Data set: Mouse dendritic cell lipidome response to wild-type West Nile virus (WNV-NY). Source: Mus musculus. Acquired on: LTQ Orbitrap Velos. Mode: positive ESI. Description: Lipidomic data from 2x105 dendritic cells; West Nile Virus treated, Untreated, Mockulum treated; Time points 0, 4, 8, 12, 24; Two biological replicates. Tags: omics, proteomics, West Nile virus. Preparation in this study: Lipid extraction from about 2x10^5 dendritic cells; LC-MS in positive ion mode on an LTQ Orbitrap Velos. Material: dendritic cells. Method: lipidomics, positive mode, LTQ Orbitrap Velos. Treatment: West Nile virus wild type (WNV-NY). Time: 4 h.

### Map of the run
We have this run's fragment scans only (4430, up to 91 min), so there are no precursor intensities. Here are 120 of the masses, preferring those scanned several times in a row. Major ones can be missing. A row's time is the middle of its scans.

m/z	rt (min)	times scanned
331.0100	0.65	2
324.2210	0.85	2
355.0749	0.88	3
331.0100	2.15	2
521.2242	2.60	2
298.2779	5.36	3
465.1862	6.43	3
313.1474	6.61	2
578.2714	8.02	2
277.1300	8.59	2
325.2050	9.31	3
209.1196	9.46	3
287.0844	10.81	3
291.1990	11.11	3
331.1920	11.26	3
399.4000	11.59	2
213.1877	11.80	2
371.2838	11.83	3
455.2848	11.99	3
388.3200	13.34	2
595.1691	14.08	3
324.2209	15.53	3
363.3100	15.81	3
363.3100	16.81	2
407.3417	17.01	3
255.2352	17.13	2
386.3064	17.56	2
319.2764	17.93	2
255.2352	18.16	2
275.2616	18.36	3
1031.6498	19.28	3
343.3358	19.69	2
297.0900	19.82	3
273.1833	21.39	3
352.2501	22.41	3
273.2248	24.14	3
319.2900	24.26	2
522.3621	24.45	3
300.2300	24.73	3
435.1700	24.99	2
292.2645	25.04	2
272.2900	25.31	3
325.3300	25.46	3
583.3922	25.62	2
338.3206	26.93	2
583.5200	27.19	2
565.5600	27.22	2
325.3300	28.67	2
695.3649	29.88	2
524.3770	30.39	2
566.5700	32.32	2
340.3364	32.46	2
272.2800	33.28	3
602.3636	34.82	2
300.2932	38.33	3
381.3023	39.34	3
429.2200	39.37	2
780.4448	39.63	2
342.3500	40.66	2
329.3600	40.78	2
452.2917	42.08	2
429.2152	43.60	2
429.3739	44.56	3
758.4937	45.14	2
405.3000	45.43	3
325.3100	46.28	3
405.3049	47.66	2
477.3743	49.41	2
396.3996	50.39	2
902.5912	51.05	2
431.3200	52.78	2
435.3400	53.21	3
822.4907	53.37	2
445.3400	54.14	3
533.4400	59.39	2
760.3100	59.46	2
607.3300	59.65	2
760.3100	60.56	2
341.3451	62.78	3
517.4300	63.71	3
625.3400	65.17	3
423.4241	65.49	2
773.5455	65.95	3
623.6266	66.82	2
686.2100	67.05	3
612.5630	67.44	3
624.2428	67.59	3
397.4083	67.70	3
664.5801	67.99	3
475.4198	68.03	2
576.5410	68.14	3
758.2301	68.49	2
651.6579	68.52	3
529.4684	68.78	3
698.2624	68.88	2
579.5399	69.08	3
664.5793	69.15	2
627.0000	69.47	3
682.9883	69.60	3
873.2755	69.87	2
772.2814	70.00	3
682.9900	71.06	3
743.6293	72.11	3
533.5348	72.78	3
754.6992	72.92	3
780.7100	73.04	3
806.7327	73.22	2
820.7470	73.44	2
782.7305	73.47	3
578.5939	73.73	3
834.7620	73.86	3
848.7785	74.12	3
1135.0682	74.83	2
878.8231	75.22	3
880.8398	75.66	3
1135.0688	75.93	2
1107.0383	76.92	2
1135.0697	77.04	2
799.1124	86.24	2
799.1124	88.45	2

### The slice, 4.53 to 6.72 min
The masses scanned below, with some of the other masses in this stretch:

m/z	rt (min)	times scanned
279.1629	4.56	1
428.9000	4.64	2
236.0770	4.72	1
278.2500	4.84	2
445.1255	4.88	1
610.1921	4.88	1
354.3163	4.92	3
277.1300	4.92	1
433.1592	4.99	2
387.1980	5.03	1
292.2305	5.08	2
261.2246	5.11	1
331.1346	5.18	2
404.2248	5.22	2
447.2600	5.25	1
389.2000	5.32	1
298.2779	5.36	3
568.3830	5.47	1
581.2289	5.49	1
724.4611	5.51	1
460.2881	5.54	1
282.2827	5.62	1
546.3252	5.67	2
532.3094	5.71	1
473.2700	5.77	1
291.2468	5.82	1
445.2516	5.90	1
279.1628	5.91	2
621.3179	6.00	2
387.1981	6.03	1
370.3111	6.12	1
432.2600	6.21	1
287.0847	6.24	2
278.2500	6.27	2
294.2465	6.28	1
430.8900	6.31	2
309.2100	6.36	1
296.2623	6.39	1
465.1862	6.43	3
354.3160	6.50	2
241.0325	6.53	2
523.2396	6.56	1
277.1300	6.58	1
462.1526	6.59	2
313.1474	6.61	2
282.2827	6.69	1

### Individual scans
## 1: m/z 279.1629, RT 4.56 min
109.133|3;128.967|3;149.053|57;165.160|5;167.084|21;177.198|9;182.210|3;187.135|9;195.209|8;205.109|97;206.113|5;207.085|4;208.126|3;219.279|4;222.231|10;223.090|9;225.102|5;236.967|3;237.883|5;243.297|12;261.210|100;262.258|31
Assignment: Best ion formula, uncertain: C16H23O4+. A better scan would help confirm this. Much of the strong signal is not assigned to this ion.

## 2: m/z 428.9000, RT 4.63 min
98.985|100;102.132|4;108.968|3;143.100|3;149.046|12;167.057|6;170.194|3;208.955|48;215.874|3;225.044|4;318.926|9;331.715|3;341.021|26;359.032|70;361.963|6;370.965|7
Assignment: Reads as siloxane background ion.

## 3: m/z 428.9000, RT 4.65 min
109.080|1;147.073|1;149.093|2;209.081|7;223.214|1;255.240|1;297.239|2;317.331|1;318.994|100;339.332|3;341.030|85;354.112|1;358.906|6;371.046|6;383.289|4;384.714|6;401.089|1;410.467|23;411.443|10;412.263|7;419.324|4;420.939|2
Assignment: Reads as siloxane background ion. A better scan would help confirm this.

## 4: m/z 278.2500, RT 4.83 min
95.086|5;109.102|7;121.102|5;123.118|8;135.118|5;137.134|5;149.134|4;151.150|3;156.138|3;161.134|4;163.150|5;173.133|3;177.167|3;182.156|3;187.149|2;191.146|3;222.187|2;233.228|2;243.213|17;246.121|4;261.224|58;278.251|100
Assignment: Ion formula C18H32NO+; adduct and structure open.
Annotated peaks:
  95.086 C7H11+
  109.102 C8H13+
  121.102 C9H13+
  123.118 C9H15+
  135.118 C10H15+
  137.134 C10H17+
  149.134 C11H17+
  151.150 C11H19+
  161.134 C12H17+
  163.150 C12H19+
  182.156 C11H20NO+
  222.187 C14H24NO+
  233.228 C17H29+
  243.213 C18H27+
  261.224 C18H29O+
  278.251 precursor

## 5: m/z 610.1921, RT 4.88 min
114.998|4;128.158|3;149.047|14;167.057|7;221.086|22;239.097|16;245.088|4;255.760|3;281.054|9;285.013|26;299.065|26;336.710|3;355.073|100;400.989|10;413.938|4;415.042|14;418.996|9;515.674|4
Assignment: Reads as siloxane background ion.

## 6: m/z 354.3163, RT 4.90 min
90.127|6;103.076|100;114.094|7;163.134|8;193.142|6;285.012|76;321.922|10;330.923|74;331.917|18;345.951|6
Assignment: Small ions: 103.076 C5H11O2+. No confident formula. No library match.

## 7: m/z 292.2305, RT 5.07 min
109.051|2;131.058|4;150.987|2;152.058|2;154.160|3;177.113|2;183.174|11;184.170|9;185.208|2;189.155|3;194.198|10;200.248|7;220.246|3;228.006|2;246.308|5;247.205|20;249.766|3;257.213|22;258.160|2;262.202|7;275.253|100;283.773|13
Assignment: Best ion formula, uncertain: C18H30NO2+. A better scan would help confirm this. Much of the strong signal is not assigned to this ion.

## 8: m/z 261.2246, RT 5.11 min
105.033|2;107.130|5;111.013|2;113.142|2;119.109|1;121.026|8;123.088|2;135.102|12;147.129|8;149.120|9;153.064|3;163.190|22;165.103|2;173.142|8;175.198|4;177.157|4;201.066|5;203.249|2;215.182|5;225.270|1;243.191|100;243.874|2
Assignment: Best ion formula, uncertain: C18H29O+. A better scan would help confirm this. Much of the strong signal is not assigned to this ion.

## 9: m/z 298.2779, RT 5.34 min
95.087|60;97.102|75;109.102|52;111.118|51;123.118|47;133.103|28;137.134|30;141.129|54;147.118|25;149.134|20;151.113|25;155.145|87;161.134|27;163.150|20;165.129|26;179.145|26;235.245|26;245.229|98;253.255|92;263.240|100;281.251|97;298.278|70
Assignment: Ion formula C18H36NO2+; adduct and structure open.
Annotated peaks:
  95.087 C7H11+
  97.102 C7H13+
  109.102 C8H13+
  111.118 C8H15+
  123.118 C9H15+
  133.103 C10H13+
  137.134 C10H17+
  141.129 C9H17O+
  147.118 C11H15+
  149.134 C11H17+
  151.113 C10H15O+
  155.145 C10H19O+
  161.134 C12H17+
  163.150 C12H19+
  235.245 C17H31+
  245.229 C18H29+
  253.255 C17H33O+
  263.240 C18H31O+
  281.251 C18H33O2+
  298.278 precursor

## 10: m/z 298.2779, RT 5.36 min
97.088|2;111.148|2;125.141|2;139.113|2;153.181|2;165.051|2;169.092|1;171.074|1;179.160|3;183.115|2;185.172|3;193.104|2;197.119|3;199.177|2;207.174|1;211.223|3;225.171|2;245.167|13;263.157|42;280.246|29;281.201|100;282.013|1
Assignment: Ion formula C18H36NO2+; adduct and structure open. A better scan would help confirm this. Much of the strong signal is not assigned to this ion.

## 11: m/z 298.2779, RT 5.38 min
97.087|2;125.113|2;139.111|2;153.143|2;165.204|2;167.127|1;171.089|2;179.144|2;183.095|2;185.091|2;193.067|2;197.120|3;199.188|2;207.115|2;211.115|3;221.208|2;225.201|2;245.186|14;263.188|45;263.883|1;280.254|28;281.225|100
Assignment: Ion formula C18H36NO2+; adduct and structure open. A better scan would help confirm this. Much of the strong signal is not assigned to this ion.

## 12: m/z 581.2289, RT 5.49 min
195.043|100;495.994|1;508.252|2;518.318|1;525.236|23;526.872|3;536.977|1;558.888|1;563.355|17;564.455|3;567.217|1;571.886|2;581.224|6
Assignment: No confident formula. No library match.

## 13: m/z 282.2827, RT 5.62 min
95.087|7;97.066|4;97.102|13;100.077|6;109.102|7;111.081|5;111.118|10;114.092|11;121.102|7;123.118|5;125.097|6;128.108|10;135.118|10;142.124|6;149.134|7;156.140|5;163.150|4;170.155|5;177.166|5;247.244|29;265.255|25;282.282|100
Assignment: Tentatively the lipid FA 18:1 amide (C18H35NO, [M+H]+).
Annotated peaks:
  95.087 C7H11+
  97.066 C6H9O+
  97.102 C7H13+
  100.077 C5H10NO+
  109.102 C8H13+
  111.081 C7H11O+
  111.118 C8H15+
  114.092 C6H12NO+
  121.102 C9H13+
  123.118 C9H15+
  125.097 C8H13O+
  128.108 C7H14NO+
  135.118 C10H15+
  142.124 C8H16NO+
  149.134 C11H17+
  156.140 C9H18NO+
  170.155 C10H20NO+
  247.244 C18H31+
  265.255 C18H33O+
  282.282 precursor

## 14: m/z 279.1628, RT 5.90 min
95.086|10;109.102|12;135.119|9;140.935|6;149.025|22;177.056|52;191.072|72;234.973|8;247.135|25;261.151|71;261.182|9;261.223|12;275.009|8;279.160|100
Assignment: C16H23O4+; most likely C16H22O4 as [M+H]+. No structure assigned.
Annotated peaks:
  95.086 C7H11+
  109.102 C8H13+
  135.119 C10H15+
  149.025 C8H5O3+
  177.056 C10H9O3+
  191.072 C11H11O3+
  247.135 C15H19O3+
  261.151 C16H21O3+
  279.160 precursor

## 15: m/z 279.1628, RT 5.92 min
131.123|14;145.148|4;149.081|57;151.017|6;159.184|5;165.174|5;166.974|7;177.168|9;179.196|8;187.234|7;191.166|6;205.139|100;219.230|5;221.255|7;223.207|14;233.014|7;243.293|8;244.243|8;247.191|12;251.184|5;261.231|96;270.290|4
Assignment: Best ion formula, uncertain: C16H23O4+. A better scan would help confirm this. Much of the strong signal is not assigned to this ion.

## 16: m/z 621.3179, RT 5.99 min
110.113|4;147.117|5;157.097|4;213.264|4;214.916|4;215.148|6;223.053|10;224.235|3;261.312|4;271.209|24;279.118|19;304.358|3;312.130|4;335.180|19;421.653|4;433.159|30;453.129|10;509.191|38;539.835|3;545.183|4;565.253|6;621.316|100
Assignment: C33H51O7P2+; most likely C33H50O7P2 as [M+H]+. No structure assigned. Class: Benzene and substituted derivatives.
Annotated peaks:
  223.053 C11H12O3P+
  271.209 C19H27O+
  335.180 C19H28O3P+
  433.159 C19H31O7P2+
  453.129 C21H27O7P2+
  509.191 C25H35O7P2+
  565.253 C29H43O7P2+
  621.316 precursor

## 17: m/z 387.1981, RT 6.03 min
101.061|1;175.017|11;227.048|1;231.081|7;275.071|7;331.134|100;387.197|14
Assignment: Precursor loses C4H8 to 331.134. Ranked ion formulas (unconfirmed): C19H32O6P+ 0.11. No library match.

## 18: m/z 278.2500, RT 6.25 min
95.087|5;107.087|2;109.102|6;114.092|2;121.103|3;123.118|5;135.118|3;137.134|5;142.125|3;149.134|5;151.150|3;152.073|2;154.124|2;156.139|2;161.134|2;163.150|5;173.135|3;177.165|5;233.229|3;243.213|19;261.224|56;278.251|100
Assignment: Ion formula C18H32NO+; adduct and structure open.
Annotated peaks:
  95.087 C7H11+
  109.102 C8H13+
  121.103 C9H13+
  123.118 C9H15+
  135.118 C10H15+
  137.134 C10H17+
  142.125 C8H16NO+
  149.134 C11H17+
  151.150 C11H19+
  163.150 C12H19+
  177.165 C13H21+
  233.229 C17H29+
  243.213 C18H27+
  261.224 C18H29O+
  278.251 precursor

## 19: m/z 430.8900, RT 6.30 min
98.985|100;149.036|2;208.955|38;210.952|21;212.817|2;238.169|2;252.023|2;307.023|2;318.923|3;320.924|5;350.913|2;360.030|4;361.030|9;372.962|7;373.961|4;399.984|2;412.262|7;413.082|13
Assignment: Reads as inorganic or metal-containing ion.

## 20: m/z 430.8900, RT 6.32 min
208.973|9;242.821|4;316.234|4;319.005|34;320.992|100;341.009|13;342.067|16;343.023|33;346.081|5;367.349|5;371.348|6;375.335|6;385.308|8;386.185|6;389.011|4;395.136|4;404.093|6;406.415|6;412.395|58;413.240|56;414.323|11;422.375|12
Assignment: Reads as inorganic or metal-containing ion. A better scan would help confirm this.

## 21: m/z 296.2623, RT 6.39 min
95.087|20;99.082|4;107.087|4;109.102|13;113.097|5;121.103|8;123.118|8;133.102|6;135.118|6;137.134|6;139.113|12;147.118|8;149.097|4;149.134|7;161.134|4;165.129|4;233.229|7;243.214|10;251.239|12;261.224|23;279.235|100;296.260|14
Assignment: Best ion formula, uncertain: C18H34NO2+.
Annotated peaks:
  95.087 C7H11+
  99.082 C6H11O+
  107.087 C8H11+
  109.102 C8H13+
  113.097 C7H13O+
  121.103 C9H13+
  123.118 C9H15+
  133.102 C10H13+
  135.118 C10H15+
  137.134 C10H17+
  139.113 C9H15O+
  147.118 C11H15+
  149.134 C11H17+
  161.134 C12H17+
  233.229 C17H29+
  243.214 C18H27+
  251.239 C17H31O+
  261.224 C18H29O+
  279.235 C18H31O2+
  296.260 precursor

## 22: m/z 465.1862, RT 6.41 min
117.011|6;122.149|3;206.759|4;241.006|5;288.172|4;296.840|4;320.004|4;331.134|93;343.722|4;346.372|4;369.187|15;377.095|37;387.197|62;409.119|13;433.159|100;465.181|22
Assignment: Precursor loses CH4O to 433.159. Ranked ion formulas (unconfirmed): C24H30N2NaO4S+ 0.09. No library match.

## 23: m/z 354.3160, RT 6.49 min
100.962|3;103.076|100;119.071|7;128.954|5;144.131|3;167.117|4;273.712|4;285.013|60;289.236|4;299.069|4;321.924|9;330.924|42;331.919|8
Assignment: Small ions: 119.071 C5H11O3+, 103.076 C5H11O2+. No confident formula. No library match.

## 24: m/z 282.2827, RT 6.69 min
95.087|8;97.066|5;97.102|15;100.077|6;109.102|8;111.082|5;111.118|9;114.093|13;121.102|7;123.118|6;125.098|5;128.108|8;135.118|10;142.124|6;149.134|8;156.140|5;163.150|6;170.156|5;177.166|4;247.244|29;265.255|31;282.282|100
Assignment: Tentatively the lipid FA 18:1 amide (C18H35NO, [M+H]+).
Annotated peaks:
  95.087 C7H11+
  97.066 C6H9O+
  97.102 C7H13+
  100.077 C5H10NO+
  109.102 C8H13+
  111.082 C7H11O+
  111.118 C8H15+
  114.093 C6H12NO+
  121.102 C9H13+
  123.118 C9H15+
  125.098 C8H13O+
  128.108 C7H14NO+
  135.118 C10H15+
  142.124 C8H16NO+
  149.134 C11H17+
  156.140 C9H18NO+
  170.156 C10H20NO+
  247.244 C18H31+
  265.255 C18H33O+
  282.282 precursor

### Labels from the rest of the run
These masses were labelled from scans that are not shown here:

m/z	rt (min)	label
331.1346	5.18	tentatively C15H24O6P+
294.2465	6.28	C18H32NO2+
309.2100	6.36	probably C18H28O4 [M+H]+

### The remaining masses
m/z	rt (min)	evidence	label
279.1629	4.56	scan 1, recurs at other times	tentatively C16H23O4+ (the spectrum may be mixed) (perhaps background, or a peak's tail)
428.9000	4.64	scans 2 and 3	probably a siloxane background ion
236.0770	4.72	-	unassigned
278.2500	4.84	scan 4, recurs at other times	C18H32NO+ (perhaps background, or a peak's tail)
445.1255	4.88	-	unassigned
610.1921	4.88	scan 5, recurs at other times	probably a siloxane background ion (perhaps background, or a peak's tail)
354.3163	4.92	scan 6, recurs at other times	unassigned (perhaps background, or a peak's tail)
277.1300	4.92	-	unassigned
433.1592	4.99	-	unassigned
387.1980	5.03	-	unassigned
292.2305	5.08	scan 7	tentatively C18H30NO2+ (the spectrum may be mixed)
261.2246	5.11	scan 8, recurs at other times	tentatively C18H29O+ (the spectrum may be mixed) (perhaps background, or a peak's tail)
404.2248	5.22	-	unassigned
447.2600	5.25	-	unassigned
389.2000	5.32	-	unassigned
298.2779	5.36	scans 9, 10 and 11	C18H36NO2+
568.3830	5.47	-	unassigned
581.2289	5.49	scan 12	unassigned
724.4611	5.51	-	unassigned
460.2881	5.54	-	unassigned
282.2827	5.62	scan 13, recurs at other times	tentatively FA 18:1 amide, C18H35NO [M+H]+, usually a lab contaminant (perhaps background, or a peak's tail)
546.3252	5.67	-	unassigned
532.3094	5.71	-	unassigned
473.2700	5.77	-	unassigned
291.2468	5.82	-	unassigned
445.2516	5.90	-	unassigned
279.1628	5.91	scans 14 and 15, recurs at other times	probably C16H22O4 [M+H]+ (perhaps background, or a peak's tail)
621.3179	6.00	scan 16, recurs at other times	probably C33H50O7P2 [M+H]+ (perhaps background, or a peak's tail)
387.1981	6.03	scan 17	unassigned
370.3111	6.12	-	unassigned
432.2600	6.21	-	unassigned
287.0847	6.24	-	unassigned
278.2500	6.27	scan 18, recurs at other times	C18H32NO+ (perhaps background, or a peak's tail)
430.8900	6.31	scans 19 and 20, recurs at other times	probably an inorganic or metal-containing ion (perhaps background, or a peak's tail)
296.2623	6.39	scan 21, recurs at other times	tentatively C18H34NO2+ (perhaps background, or a peak's tail)
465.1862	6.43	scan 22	unassigned
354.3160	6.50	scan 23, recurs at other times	unassigned (perhaps background, or a peak's tail)
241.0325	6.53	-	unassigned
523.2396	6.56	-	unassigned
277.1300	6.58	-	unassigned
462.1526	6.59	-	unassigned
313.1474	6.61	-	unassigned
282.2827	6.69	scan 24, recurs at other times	tentatively FA 18:1 amide, C18H35NO [M+H]+, usually a lab contaminant (perhaps background, or a peak's tail)